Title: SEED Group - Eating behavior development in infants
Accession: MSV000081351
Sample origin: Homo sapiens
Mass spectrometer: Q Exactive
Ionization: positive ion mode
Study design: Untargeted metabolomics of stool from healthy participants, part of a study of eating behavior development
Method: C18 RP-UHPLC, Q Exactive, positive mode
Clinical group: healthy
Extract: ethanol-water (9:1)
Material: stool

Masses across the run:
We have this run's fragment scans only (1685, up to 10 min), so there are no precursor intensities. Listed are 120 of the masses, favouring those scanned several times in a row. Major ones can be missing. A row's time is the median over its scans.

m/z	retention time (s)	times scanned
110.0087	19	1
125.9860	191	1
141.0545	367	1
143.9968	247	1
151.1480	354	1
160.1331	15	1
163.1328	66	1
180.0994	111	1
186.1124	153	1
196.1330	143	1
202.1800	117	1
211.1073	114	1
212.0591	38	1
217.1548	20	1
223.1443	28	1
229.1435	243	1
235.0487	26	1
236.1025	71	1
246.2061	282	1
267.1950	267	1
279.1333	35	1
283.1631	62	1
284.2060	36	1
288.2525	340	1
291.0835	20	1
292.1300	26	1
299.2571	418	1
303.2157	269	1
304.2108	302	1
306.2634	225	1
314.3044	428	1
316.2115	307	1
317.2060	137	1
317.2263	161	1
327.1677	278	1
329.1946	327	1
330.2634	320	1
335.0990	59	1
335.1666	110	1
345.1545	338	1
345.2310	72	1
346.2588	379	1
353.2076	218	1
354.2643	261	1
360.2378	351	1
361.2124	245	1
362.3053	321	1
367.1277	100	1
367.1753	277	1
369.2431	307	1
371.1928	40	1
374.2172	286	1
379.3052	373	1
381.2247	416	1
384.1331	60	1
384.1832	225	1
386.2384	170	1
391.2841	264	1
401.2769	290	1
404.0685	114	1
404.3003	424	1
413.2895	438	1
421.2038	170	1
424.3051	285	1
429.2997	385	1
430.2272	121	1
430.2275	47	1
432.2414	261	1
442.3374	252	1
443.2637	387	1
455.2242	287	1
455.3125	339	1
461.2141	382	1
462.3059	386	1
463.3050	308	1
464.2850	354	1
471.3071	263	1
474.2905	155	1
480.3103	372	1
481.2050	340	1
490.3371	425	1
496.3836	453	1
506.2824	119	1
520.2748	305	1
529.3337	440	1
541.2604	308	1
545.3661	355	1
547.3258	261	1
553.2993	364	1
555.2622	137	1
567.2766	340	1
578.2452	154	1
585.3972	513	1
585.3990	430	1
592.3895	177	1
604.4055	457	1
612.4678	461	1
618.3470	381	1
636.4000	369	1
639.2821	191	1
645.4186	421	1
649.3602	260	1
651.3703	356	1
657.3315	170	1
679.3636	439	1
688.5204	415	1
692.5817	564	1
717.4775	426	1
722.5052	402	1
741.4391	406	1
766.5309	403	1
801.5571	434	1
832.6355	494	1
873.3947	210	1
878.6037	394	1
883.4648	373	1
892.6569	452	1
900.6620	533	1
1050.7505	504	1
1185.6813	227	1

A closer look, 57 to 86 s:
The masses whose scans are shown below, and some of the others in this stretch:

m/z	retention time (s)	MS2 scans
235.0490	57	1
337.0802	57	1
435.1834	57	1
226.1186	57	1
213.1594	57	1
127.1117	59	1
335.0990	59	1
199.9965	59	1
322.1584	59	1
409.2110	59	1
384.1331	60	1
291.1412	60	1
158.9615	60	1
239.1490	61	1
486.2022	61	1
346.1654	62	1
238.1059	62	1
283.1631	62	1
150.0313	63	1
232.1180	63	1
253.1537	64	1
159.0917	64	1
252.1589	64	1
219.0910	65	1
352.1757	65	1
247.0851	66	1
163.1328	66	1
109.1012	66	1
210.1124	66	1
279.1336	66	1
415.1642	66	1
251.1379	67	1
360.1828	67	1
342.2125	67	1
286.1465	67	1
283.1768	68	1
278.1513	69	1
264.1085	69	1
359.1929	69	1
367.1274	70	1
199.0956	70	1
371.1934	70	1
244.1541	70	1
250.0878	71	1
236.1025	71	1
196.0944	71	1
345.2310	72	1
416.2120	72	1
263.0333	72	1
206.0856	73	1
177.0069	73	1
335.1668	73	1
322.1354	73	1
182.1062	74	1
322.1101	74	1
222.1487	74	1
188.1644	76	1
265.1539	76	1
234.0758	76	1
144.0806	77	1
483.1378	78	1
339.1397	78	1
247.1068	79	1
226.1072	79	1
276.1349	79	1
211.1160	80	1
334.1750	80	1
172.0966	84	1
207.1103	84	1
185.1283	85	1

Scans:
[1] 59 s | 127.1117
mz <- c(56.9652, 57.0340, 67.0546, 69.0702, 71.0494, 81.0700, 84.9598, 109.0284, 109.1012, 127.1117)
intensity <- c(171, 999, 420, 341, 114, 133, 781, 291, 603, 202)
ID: Likely formula C8H14O ([M+H]+, ion C8H15O+). (p = 0.73).
Fragment ions:
- 127.1117 precursor
- 109.1012 C8H13+
- 81.0700 C6H9+
- 71.0494 C4H7O+
- 69.0702 C5H9+
- 67.0546 C5H7+
- 57.0340 C3H5O+
Ranked candidates for C8H14O [M+H]+:
- octenal, CCCCCC=CC=O: 0.08
- Oct-1-en-3-one, C=CC(=O)CCCCC: 0.05
- 2-ethyl-2-hexenal, CCCC=C(C=O)CC: 0.04
- not listed: 0.83

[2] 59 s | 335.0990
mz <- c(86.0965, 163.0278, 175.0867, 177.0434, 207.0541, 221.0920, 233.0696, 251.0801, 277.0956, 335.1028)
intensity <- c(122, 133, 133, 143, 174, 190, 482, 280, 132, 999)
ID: Reads as calcium adduct ion (CaC10H21N3O7+). (p = 0.58)

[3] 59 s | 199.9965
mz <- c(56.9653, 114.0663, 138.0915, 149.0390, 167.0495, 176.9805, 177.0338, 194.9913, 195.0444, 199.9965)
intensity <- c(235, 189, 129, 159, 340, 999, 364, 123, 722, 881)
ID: Reads as iron adduct ion (FeC2H9N4O2Na+). This scan alone may not settle the call. (p = 0.92)

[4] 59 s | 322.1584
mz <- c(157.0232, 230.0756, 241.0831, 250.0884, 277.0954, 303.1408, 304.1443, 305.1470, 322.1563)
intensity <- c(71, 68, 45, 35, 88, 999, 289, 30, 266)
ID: Ranked ion formulas (unconfirmed): C16H24N3O2S+, score 0.20.

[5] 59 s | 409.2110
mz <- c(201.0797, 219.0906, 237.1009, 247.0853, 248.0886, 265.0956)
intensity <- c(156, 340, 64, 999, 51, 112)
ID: Likely metal adduct ion. (p = 0.62)

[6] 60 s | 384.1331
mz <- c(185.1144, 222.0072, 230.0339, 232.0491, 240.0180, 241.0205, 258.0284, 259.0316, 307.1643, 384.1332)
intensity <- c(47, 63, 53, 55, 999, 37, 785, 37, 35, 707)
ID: No confident match or formula.

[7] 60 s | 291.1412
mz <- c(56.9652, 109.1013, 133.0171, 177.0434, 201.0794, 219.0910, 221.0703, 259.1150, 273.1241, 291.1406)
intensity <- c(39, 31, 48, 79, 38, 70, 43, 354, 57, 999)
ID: Ion formula C11H24NaO7+; adduct and structure open. Another ion of the same compound would help confirm this.

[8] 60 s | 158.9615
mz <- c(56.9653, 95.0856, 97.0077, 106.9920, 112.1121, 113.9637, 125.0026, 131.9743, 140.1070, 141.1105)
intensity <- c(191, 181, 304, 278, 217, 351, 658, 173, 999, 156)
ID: Likely salt cluster ion. (p = 0.97)

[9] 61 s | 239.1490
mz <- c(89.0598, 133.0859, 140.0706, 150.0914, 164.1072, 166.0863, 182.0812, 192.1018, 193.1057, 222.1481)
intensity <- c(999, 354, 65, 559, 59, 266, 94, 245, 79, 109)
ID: Tentatively pentaethylene glycol, OCCOCCOCCOCCOCCO or a related isomer (C10H22O6, [M+H]+). (p = 0.58).
Fragment ions:
- 133.0859 C6H13O3+
- 89.0598 C4H9O2+
Ranked candidates for C10H22O6 [M+H]+:
- pentaethylene glycol, OCCOCCOCCOCCOCCO: 0.43
- not listed: 0.57

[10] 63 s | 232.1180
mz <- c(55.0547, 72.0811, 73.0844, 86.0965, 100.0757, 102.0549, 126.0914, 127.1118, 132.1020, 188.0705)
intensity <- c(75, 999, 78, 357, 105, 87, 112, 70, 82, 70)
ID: Likely formula C10H17NO5 ([M+H]+, ion C10H18NO5+). (p = 0.89). Likely class: Carboxylic acids and derivatives.
Fragment ions:
- 132.1020 C6H14NO2+
- 127.1118 C8H15O+
- 126.0914 C7H12NO+
- 102.0549 C4H8NO2+
- 100.0757 C5H10NO+
- 86.0965 C5H12N+
- 72.0811 C4H10N+
- 55.0547 C4H7+

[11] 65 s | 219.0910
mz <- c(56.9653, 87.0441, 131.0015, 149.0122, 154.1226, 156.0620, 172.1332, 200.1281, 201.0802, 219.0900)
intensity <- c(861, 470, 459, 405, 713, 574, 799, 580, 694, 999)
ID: Neutral losses: H2O to 201.0802. Fragments with one fitting formula: 87.0441 C4H7O2+.

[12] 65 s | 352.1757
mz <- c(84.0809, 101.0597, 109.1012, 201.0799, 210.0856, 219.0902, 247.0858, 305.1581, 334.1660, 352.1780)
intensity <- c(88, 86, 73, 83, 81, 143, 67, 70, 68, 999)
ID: Neutral losses: H2O to 334.1660. Fragments with one fitting formula: 109.1012 C8H13+, 101.0597 C5H9O2+, 84.0809 C5H10N+. Often a marker: 84.0809 (lysine or pipecolate immonium); isomers are possible.

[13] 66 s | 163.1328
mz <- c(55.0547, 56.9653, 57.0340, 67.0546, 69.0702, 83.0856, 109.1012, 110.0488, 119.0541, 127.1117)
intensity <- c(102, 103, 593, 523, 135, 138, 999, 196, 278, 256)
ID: Likely formula C8H18O3 ([M+H]+, ion C8H19O3+). (p = 0.98).
Fragment ions:
- 127.1117 C8H15O+
- 109.1012 C8H13+
- 83.0856 C6H11+
- 69.0702 C5H9+
- 67.0546 C5H7+
- 57.0340 C3H5O+
- 55.0547 C4H7+

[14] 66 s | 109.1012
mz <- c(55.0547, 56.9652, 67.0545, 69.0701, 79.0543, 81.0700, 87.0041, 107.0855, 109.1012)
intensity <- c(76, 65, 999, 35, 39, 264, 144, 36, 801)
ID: Ion formula C8H13+; adduct and structure open. (p = 1.00).
Fragment ions:
- 109.1012 precursor
- 81.0700 C6H9+
- 67.0545 C5H7+
- 55.0547 C4H7+

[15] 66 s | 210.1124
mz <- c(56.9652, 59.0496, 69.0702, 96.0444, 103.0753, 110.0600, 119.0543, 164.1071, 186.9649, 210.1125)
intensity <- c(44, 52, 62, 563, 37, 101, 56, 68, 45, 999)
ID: Ion formula C11H16NO3+; adduct and structure open. (p = 1.00).
Fragment ions:
- 210.1125 precursor
- 164.1071 C10H14NO+
- 110.0600 C6H8NO+
- 103.0753 C5H11O2+
- 96.0444 C5H6NO+
- 69.0702 C5H9+
- 59.0496 C3H7O+

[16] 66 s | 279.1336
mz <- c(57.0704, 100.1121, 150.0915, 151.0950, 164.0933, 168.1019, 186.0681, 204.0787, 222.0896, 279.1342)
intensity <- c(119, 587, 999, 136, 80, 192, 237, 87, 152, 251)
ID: Best ion formula, uncertain: C14H19N2O4+. Another ion of the same compound would help confirm this. (p = 0.72).
Fragment ions:
- 279.1342 precursor
- 222.0896 C12H14O4+•
- 186.0681 C12H10O2+•
- 168.1019 C9H14NO2+
- 150.0915 C9H12NO+
- 100.1121 C6H14N+
- 57.0704 C4H9+

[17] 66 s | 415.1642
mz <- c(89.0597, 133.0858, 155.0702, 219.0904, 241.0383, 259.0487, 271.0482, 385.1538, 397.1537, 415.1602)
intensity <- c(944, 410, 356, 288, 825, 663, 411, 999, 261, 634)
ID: Neutral losses: H2O to 397.1537, CH2O to 385.1538. Fragments with one fitting formula: 89.0597 C4H9O2+. Often a marker: 89.0597 (polyethylene glycol unit); isomers are possible. Ranked ion formulas (unconfirmed): C17H27N4O6S+, score 0.19.

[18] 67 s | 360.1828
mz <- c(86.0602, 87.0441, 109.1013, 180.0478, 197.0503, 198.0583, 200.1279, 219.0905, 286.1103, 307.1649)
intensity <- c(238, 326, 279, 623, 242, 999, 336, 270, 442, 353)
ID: Fragments with one fitting formula: 109.1013 C8H13+, 87.0441 C4H7O2+, 86.0602 C4H8NO+. Ranked ion formulas (unconfirmed): C17H30NO5S+, score 0.11.

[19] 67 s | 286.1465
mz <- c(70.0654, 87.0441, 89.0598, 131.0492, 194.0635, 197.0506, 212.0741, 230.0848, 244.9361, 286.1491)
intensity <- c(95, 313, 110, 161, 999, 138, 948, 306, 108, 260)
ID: Likely formula C14H23NO3S ([M+H]+, ion C14H24NO3S+). (p = 0.79).
Fragment ions:
- 286.1491 precursor
- 230.0848 C10H16NO3S+
- 212.0741 C10H14NO2S+
- 197.0506 C9H11NO2S+•
- 131.0492 C9H7O+
- 87.0441 C4H7O2+
- 70.0654 C4H8N+

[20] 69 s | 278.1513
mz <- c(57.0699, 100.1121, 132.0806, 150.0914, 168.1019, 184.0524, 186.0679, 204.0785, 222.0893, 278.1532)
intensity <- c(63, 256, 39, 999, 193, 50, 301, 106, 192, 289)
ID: Neutral losses: C4H8 to 222.0893. Ranked ion formulas (unconfirmed): C12H25NO4P+, score 0.79. If right, neutral C12H24NO4P, [M+H]+. Under C12H25NO4P+: assigned product ions: 222.0893 C8H17NO4P+, 204.0785 C8H15NO3P+, 150.0914 C9H12NO+, 100.1121 C6H14N+, 57.0699 C4H9+.

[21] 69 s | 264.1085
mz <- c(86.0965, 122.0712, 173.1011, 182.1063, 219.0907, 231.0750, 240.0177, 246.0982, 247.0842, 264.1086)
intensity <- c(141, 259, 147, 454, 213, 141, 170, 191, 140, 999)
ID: Neutral losses: H2O to 246.0982. Fragments with one fitting formula: 122.0712 C6H8N3+, 86.0965 C5H12N+. Often a marker: 86.0965 (leucine or isoleucine immonium); isomers are possible.

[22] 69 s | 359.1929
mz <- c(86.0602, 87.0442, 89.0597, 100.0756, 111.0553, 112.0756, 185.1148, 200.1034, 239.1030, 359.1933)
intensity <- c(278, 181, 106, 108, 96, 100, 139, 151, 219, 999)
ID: Fragments with one fitting formula: 111.0553 C5H7N2O+, 89.0597 C4H9O2+, 87.0442 C4H7O2+, 86.0602 C4H8NO+. Often a marker: 89.0597 (polyethylene glycol unit); isomers are possible. Ranked ion formulas (unconfirmed): C15H27N4O6+, score 0.11.

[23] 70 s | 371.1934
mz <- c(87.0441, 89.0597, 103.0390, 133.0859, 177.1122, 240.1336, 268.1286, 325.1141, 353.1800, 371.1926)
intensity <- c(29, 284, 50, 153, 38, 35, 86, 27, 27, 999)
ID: Likely formula C16H26N4O6 ([M+H]+, ion C16H27N4O6+). This scan alone may not settle the call. (p = 0.84).
Fragment ions:
- 371.1926 precursor
- 353.1800 C16H25N4O5+
- 268.1286 C12H18N3O4+
- 240.1336 C11H18N3O3+
- 177.1122 C8H17O4+
- 133.0859 C6H13O3+
- 103.0390 C4H7O3+
- 89.0597 C4H9O2+
- 87.0441 C4H7O2+

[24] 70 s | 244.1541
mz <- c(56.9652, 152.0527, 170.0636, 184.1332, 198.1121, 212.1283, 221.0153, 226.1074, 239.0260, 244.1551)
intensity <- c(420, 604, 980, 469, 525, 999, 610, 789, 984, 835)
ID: Best ion formula, uncertain: C12H22NO4+.

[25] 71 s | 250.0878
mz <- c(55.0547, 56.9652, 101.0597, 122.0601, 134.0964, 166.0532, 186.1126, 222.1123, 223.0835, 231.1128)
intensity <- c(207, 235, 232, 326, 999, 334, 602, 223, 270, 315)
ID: Fragments with one fitting formula: 134.0964 C9H12N+, 122.0601 C7H8NO+, 55.0547 C4H7+.

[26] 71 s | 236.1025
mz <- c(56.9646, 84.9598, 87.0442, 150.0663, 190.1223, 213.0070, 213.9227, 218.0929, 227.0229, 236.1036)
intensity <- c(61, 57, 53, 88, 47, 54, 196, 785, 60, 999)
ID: Best ion formula, uncertain: C11H14N3O3+. (p = 0.66).
Fragment ions:
- 236.1036 precursor
- 218.0929 C11H12N3O2+
- 150.0663 C7H8N3O+
- 87.0442 C4H7O2+

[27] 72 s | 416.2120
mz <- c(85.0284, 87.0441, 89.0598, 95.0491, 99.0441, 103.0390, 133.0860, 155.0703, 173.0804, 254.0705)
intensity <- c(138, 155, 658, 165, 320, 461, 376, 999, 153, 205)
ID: Best ion formula, uncertain: C16H34NO11+. (p = 0.59).
Fragment ions:
- 173.0804 C8H13O4+
- 155.0703 C8H11O3+
- 133.0860 C6H13O3+
- 103.0390 C4H7O3+
- 99.0441 C5H7O2+
- 95.0491 C6H7O+
- 89.0598 C4H9O2+
- 87.0441 C4H7O2+
- 85.0284 C4H5O2+
Ranked candidates for C16H30O11 [M+NH4]+:
- COCC1OC(OC2OC(CO)C(O)C(O)C2OC)C(O)C(OC)C1OC: 0.07
- COCC1OC(OC2C(COC)OC(O)C(O)C2OC)C(O)C(OC)C1O: 0.06
- COCC1OC(OC2C(COC)OC(O)C(OC)C2O)C(OC)C(O)C1O: 0.06
- COCC1OC(CO)C(OC2OC(CO)C(COC)C(O)C2O)C(O)C1O: 0.05
- not listed: 0.76

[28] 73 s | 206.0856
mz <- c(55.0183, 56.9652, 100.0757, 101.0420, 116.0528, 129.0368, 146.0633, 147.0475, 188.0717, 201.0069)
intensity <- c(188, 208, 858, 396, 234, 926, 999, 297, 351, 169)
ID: Likely formula C8H15NO3S ([M+H]+, ion C8H16NO3S+). (p = 0.88).
Fragment ions:
- 147.0475 C6H11O2S+
- 146.0633 C6H12NOS+
- 129.0368 C6H9OS+
- 116.0528 C5H10NS+
- 101.0420 C5H9S+
- 100.0757 C5H10NO+
- 55.0183 C3H3O+
Ranked candidates for C8H15NO3S [M+H]+:
- 3-[(2R)-2-acetamidopropyl]sulfanylpropanoic acid, CC(=O)NC(C)CSCCC(=O)O: 0.12
- 3-(3-acetamidopropylsulfanyl)propanoic acid, CC(=O)NCCCSCCC(=O)O: 0.08
- not listed: 0.80

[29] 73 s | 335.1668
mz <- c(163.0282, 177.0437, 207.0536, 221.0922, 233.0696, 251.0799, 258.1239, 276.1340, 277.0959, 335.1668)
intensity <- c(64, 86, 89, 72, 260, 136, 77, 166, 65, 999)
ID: Reads as calcium adduct ion (CaC13H31N2O3S+). (p = 0.54)

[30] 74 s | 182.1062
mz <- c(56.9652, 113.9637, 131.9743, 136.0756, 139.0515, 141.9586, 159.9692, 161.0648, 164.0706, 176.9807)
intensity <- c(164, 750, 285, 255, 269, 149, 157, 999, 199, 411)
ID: Unassigned.

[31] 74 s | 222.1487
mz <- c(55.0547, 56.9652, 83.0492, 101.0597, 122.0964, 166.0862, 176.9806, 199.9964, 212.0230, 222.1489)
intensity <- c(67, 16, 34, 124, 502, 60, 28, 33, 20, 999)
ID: Ion formula C13H20NO2+; adduct and structure open. (p = 1.00).
Fragment ions:
- 222.1489 precursor
- 166.0862 C9H12NO2+
- 122.0964 C8H12N+
- 101.0597 C5H9O2+
- 83.0492 C5H7O+
- 55.0547 C4H7+
Ranked candidates for C13H20NO2 [M]+:
- Cc1cc(C)[n+](CCCCC(=O)O)c(C)c1 (in silico): 0.14
- not listed: 0.86

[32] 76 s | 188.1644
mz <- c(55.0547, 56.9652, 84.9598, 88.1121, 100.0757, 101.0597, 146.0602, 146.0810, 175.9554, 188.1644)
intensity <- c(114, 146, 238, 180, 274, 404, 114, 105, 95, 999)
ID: Likely formula C10H21NO2 ([M+H]+, ion C10H22NO2+). (p = 0.97).
Fragment ions:
- 188.1644 precursor
- 101.0597 C5H9O2+
- 100.0757 C5H10NO+
- 88.1121 C5H14N+
- 55.0547 C4H7+

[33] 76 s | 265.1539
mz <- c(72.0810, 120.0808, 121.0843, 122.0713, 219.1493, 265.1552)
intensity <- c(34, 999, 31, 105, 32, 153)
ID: Putatively Phenylalanylvaline (C14H20N2O3, [M+H]+): c1ccccc1CC(N)C(=O)NC(C(=O)O)C(C)C.
Fragment ions:
- 265.1552 precursor
- 219.1493 C13H19N2O+
- 120.0808 C8H10N+ phenylalanine immonium
- 72.0810 C4H10N+ valine immonium

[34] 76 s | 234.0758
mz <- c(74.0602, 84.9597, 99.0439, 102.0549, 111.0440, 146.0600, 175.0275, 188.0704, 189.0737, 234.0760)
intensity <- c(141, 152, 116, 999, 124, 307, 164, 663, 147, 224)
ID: Best ion formula, uncertain: C12H12NO4+. (p = 0.80).
Fragment ions:
- 234.0760 precursor
- 188.0704 C11H10NO2+
- 146.0600 C9H8NO+
- 111.0440 C6H7O2+
- 102.0549 C4H8NO2+
- 99.0439 C5H7O2+

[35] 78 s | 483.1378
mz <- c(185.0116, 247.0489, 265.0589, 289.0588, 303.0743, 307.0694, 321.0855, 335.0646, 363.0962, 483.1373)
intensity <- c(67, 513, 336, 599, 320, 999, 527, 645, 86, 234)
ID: Neutral losses: C6H10O5 to 321.0855, C6H12O6 to 303.0743.

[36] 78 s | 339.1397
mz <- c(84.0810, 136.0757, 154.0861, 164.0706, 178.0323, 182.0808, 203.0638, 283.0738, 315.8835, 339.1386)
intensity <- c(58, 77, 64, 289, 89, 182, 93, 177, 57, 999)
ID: Fragments with one fitting formula: 136.0757 C8H10NO+, 84.0810 C5H10N+. Often a marker: 136.0757 (tyrosine immonium), 84.0810 (lysine or pipecolate immonium); isomers are possible.

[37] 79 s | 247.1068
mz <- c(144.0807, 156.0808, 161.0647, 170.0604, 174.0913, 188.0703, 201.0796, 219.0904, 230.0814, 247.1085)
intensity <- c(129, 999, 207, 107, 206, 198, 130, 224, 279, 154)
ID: Likely formula C13H14N2O3 ([M+H]+, ion C13H15N2O3+). (p = 0.90).
Fragment ions:
- 247.1085 precursor
- 230.0814 C13H12NO3+
- 188.0703 C11H10NO2+
- 174.0913 C11H12NO+
- 170.0604 C11H8NO+
- 156.0808 C11H10N+
- 144.0807 C10H10N+
Ranked candidates for C13H14N2O3 [M+H]+:
- O=C(O)C1Cc2c([nH]c3ccccc23)C(CO)N1: 0.43
- 2-amino-5-(1H-indol-3-yl)-4-oxopentanoic acid, NC(CC(=O)Cc1c[nH]c2ccccc12)C(=O)O: 0.04
- not listed: 0.53

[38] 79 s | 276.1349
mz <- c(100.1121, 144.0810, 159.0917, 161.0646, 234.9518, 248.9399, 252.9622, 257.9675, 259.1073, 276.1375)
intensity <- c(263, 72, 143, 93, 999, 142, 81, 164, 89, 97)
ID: Ion formula C14H18N3O3+; adduct and structure open. This scan alone may not settle the call. Some main peaks are unassigned, so the spectrum may be mixed.

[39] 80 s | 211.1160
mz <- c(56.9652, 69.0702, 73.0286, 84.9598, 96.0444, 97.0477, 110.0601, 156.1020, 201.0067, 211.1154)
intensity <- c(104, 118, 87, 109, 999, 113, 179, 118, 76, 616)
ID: Best ion formula, uncertain: C11H16NO3+. The selected precursor is its M+1 isotope peak. (p = 0.52)

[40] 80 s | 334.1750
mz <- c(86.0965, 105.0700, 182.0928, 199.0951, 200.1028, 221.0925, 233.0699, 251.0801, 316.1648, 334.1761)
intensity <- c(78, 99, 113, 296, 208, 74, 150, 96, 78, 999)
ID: Best ion formula, uncertain: C17H24N3O4+. This scan alone may not settle the call. (p = 0.72).
Fragment ions:
- 334.1761 precursor
- 316.1648 C17H22N3O3+
- 221.0925 C11H13N2O3+
- 200.1028 C8H14N3O3+
- 199.0951 C8H13N3O3+•
- 182.0928 C8H12N3O2+
- 105.0700 C8H9+
- 86.0965 C5H12N+

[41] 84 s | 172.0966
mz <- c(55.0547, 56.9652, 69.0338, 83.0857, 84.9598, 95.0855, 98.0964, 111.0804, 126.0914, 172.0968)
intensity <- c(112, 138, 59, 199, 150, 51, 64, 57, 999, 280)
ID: Likely formula C8H13NO3 ([M+H]+, ion C8H14NO3+). (p = 0.91).
Fragment ions:
- 172.0968 precursor
- 126.0914 C7H12NO+
- 111.0804 C7H11O+
- 98.0964 C6H12N+
- 95.0855 C7H11+
- 83.0857 C6H11+
- 69.0338 C4H5O+
- 55.0547 C4H7+

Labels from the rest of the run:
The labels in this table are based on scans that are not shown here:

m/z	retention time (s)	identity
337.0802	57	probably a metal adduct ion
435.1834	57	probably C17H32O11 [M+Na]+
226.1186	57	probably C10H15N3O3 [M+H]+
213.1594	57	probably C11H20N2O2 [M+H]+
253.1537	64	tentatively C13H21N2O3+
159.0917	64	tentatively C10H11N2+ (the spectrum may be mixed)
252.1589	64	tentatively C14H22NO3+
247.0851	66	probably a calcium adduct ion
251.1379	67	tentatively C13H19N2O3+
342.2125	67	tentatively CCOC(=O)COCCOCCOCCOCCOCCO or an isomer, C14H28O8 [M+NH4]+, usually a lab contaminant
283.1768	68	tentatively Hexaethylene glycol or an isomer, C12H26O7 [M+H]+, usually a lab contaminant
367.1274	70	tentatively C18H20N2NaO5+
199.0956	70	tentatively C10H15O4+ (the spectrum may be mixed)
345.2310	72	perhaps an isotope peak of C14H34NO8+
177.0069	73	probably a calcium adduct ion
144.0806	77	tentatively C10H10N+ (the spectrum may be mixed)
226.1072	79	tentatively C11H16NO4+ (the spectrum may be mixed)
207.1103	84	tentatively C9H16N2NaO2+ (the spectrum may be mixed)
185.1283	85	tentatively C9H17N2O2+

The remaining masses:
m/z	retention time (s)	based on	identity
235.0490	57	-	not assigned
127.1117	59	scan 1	probably C8H14O [M+H]+
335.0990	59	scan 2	probably a calcium adduct ion
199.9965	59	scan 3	probably an iron adduct ion
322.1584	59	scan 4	not assigned
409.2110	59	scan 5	probably a metal adduct ion
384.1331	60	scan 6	not assigned
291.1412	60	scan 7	probably C11H24NaO7+
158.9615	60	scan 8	probably a salt cluster ion
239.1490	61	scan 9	tentatively pentaethylene glycol or an isomer, C10H22O6 [M+H]+, usually a lab contaminant
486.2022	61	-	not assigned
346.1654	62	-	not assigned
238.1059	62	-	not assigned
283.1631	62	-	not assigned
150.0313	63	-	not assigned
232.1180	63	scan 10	probably C10H17NO5 [M+H]+
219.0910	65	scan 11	not assigned
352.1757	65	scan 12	not assigned
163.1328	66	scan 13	probably C8H18O3 [M+H]+
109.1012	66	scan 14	C8H13+
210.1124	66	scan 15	C11H16NO3+
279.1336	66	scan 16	tentatively C14H19N2O4+
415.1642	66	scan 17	not assigned
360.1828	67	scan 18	not assigned
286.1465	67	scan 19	probably C14H23NO3S [M+H]+
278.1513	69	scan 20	not assigned
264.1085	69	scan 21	not assigned
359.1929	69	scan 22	not assigned
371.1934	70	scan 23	probably C16H26N4O6 [M+H]+
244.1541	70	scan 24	tentatively C12H22NO4+
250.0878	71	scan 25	not assigned
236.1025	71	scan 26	tentatively C11H14N3O3+
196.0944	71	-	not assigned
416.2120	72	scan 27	tentatively C16H34NO11+
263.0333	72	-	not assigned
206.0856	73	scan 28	probably C8H15NO3S [M+H]+
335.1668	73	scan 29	probably a calcium adduct ion
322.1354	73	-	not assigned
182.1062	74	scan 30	not assigned
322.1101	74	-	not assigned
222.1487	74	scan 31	C13H20NO2+
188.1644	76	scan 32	probably C10H21NO2 [M+H]+
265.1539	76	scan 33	putatively Phenylalanylvaline, C14H20N2O3 [M+H]+
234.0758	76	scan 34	tentatively C12H12NO4+
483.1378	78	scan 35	not assigned
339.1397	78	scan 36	not assigned
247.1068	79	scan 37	probably C13H14N2O3 [M+H]+
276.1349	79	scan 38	probably C14H18N3O3+ (the spectrum may be mixed)
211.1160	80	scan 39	perhaps an isotope peak of C11H16NO3+
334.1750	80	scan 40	tentatively C17H24N3O4+
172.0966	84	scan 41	probably C8H13NO3 [M+H]+